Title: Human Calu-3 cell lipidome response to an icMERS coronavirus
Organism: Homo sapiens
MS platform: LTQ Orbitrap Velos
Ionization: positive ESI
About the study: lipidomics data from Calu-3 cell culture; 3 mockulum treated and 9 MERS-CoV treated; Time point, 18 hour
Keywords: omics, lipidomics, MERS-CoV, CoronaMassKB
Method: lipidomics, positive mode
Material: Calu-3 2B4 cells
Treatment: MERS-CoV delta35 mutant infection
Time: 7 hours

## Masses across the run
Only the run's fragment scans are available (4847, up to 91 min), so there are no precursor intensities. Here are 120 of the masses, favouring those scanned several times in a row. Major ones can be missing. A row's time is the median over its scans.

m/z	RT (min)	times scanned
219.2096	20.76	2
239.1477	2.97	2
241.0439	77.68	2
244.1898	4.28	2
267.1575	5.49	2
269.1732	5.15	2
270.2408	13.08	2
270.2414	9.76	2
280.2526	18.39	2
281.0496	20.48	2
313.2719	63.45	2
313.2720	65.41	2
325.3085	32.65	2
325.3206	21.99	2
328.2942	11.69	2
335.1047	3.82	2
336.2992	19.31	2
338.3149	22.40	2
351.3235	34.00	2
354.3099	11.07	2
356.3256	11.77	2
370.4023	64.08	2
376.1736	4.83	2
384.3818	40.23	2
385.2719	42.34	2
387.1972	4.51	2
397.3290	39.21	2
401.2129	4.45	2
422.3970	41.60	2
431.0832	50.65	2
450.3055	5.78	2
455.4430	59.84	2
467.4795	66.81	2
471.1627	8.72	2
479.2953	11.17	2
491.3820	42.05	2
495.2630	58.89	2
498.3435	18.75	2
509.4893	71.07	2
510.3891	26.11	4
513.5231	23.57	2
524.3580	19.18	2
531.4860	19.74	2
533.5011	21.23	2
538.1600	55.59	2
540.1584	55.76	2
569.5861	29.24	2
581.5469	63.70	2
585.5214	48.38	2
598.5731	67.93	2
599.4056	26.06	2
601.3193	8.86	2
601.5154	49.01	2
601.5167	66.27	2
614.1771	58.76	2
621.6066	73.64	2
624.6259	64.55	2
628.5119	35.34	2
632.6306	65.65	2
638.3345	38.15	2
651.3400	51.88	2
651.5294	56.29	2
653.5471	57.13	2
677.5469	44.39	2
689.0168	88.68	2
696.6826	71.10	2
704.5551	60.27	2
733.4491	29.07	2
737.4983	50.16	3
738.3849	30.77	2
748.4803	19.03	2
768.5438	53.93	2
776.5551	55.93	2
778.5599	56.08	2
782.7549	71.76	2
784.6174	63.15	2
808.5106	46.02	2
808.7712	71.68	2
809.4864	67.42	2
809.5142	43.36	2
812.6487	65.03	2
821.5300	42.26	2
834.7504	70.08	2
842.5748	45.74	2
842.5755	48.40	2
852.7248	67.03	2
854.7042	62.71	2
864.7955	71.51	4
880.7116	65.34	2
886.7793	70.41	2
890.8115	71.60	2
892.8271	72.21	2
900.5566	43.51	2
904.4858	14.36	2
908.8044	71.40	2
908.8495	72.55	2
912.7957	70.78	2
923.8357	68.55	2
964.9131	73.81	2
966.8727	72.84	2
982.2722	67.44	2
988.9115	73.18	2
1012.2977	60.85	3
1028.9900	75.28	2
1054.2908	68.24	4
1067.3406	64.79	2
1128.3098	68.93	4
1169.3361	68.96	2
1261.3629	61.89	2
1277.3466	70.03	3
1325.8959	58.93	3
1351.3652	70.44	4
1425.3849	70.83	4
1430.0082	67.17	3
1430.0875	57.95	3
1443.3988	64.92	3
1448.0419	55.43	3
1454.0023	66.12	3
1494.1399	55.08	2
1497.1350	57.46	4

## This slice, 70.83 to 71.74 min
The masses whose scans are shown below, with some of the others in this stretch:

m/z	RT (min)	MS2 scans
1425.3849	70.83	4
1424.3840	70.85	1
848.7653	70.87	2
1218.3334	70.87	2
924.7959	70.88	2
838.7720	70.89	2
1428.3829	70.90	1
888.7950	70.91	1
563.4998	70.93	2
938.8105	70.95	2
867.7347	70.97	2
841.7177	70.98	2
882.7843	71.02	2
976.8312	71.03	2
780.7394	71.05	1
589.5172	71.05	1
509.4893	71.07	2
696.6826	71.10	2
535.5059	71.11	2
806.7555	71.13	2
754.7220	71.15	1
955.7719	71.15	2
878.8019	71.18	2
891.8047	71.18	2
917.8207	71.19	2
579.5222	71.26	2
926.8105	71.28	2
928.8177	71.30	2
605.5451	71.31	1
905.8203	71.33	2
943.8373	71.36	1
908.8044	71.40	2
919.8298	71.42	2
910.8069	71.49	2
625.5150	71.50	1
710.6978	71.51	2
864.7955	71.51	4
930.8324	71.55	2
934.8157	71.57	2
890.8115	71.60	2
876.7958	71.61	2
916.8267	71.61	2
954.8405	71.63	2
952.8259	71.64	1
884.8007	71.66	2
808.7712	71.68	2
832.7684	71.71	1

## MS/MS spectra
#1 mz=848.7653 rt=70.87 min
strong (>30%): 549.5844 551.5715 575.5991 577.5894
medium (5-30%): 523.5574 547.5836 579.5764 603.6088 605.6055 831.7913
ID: Ion formula probably C53H102NO6+. This scan alone may not settle the call. Estimated probability 0.70.
Assigned peaks: m/z 577.5894 C39H77O2+; m/z 603.6088 C41H79O2+

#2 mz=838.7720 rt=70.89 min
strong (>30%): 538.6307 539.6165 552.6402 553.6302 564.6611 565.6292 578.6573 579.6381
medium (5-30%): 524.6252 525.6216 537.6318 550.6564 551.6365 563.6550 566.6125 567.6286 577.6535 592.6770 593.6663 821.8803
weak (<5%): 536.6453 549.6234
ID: Ion formula probably C52H102NO6+. What was isolated is the M+2 isotope of that ion.

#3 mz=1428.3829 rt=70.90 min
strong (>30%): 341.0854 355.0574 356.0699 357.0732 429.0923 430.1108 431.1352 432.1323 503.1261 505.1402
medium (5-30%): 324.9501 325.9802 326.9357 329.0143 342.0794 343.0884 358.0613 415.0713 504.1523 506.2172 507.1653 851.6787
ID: Reads as siloxane background ion. This scan alone may not settle the call. Estimated probability 0.93.

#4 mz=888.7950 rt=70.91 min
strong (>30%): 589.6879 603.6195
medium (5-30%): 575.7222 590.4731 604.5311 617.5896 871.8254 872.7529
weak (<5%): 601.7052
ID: Composition C56H106NO6+; not identified further. This scan alone may not settle the call.

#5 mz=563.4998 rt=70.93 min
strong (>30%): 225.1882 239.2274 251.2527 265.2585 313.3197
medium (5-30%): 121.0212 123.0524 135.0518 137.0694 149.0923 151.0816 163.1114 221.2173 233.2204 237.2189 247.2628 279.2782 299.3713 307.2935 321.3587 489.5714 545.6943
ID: Ion formula probably C36H67O4+. This scan alone may not settle the call.

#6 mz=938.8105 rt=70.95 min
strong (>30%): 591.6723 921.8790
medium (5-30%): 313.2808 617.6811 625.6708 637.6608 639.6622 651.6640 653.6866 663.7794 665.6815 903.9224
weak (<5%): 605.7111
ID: Ion formula probably C60H108NO6+.

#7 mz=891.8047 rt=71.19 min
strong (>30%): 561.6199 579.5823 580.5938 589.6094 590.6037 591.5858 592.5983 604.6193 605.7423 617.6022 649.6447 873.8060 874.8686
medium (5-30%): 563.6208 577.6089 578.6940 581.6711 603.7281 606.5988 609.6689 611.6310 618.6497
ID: Ion formula probably C55H107N2O6+. Another ion of the same compound would help confirm this.

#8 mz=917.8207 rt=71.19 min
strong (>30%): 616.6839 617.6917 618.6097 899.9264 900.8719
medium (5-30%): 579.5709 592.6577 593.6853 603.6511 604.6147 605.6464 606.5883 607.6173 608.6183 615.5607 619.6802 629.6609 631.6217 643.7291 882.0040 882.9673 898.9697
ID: Ion formula probably C57H109N2O6+. This scan alone may not settle the call.

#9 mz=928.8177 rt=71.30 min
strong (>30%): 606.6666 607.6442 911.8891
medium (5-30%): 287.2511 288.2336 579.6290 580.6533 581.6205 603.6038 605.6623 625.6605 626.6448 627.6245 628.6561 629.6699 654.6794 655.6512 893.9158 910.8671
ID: Composition C59H108NO6+; not identified further. What was isolated is the M+2 isotope of that ion.

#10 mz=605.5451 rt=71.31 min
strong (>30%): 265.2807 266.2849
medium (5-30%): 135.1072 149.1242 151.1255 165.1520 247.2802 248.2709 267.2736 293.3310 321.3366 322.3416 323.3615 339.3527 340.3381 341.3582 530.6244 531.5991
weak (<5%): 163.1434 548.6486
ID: Ion formula probably C39H73O4+. This scan alone may not settle the call. Some main peaks are unassigned, so the spectrum may be mixed.

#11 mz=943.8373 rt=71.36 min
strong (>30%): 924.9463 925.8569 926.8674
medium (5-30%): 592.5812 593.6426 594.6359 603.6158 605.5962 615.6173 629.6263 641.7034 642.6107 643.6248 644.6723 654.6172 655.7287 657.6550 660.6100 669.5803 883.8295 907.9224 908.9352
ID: Ion formula probably C59H111N2O6+. Another ion of the same compound would help confirm this.

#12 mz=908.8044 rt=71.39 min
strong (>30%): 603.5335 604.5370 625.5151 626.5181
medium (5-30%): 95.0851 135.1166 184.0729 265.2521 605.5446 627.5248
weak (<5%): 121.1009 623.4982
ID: Fragments with one fitting formula: 135.1166 C10H15+, 95.0851 C7H11+.

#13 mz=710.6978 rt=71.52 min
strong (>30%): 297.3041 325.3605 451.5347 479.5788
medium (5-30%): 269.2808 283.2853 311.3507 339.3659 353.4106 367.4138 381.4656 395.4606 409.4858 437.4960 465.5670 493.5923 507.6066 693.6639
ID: Ion formula probably C45H92NO4+. This scan alone may not settle the call.

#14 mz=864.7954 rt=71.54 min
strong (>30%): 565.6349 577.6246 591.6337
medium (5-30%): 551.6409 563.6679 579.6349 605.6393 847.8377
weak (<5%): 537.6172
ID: Ion formula probably C54H106NO6+. This scan alone may not settle the call.

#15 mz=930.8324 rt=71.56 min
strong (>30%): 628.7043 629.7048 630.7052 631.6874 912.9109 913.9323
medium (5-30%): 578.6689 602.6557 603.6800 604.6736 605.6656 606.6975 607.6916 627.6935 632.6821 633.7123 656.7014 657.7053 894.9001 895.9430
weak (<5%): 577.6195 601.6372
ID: Composition C59H110NO6+; not identified further. What was isolated is the M+2 isotope of that ion.

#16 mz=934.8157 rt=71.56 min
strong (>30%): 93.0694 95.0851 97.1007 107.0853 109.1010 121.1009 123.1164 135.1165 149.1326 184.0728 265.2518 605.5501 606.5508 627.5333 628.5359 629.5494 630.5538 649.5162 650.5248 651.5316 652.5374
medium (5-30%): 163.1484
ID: Fragments with one fitting formula: 163.1484 C12H19+, 149.1326 C11H17+, 135.1165 C10H15+, 123.1164 C9H15+, 121.1009 C9H13+, 109.1010 C8H13+, 107.0853 C8H11+, 97.1007 C7H13+, 95.0851 C7H11+, 93.0694 C7H9+.

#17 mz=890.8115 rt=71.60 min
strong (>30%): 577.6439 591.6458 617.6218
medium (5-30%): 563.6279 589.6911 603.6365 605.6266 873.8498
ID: Ion formula probably C56H108NO6+. This scan alone may not settle the call.

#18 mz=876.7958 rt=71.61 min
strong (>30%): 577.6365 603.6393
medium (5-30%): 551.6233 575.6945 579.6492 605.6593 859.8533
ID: Composition C55H106NO6+; not identified further. This scan alone may not settle the call.

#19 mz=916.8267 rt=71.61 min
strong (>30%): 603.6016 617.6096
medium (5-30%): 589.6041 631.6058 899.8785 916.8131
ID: Ion formula probably C58H110NO6+. Estimated probability 0.65.

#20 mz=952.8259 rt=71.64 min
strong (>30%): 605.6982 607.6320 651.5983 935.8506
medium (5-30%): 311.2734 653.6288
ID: Ion formula probably C61H110NO6+.

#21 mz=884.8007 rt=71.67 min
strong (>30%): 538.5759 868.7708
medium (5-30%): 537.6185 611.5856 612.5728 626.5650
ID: Ion formula probably C57H106NO5+. Another ion of the same compound would help confirm this. Estimated probability 0.65.
Assigned peaks: m/z 612.5728 C41H74NO2+; m/z 868.7708 C56H102NO5+ (loss of CH4)

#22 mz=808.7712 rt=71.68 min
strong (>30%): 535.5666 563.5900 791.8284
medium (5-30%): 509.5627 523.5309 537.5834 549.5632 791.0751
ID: Ion formula probably C51H102NO5+. This scan alone may not settle the call.

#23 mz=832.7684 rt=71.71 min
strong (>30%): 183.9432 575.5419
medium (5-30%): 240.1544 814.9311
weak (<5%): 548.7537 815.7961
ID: Ion formula probably C53H102NO5+. This scan alone may not settle the call. Some main peaks are unassigned, so the spectrum may be mixed.

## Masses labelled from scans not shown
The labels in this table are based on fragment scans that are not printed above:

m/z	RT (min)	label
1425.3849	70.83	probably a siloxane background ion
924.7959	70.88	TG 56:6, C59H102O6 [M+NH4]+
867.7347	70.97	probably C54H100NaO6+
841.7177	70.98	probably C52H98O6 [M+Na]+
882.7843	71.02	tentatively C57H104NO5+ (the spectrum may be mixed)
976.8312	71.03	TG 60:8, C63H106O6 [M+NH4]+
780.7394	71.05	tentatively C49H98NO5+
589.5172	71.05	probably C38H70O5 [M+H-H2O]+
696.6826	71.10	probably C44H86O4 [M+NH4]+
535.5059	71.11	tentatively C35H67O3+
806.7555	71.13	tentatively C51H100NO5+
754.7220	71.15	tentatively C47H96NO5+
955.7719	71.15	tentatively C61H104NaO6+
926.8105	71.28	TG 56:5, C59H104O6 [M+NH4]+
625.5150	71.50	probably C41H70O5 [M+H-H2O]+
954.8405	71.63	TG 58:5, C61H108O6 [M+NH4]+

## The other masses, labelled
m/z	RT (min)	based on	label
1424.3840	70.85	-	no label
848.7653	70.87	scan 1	tentatively C53H102NO6+
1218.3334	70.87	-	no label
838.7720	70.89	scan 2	perhaps an isotope peak of C52H102NO6+
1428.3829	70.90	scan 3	probably a siloxane background ion
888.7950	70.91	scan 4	probably C56H106NO6+
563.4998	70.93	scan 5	tentatively C36H67O4+
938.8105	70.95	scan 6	tentatively C60H108NO6+
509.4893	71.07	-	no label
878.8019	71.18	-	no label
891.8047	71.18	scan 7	tentatively C55H107N2O6+
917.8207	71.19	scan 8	tentatively C57H109N2O6+
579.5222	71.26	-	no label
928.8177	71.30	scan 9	perhaps an isotope peak of C59H108NO6+
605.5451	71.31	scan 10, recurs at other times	tentatively C39H73O4+ (the spectrum may be mixed) (perhaps background, or a peak's tail)
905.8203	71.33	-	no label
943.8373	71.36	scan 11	tentatively C59H111N2O6+
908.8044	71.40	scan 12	no label
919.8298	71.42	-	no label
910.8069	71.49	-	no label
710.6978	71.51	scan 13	tentatively C45H92NO4+
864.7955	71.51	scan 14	tentatively C54H106NO6+
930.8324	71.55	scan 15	perhaps an isotope peak of C59H110NO6+
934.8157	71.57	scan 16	no label
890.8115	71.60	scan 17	tentatively C56H108NO6+
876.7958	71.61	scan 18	probably C55H106NO6+
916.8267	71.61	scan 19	tentatively C58H110NO6+
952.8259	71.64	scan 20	tentatively C61H110NO6+
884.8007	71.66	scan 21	tentatively C57H106NO5+
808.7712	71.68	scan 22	tentatively C51H102NO5+
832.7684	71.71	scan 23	tentatively C53H102NO5+ (the spectrum may be mixed)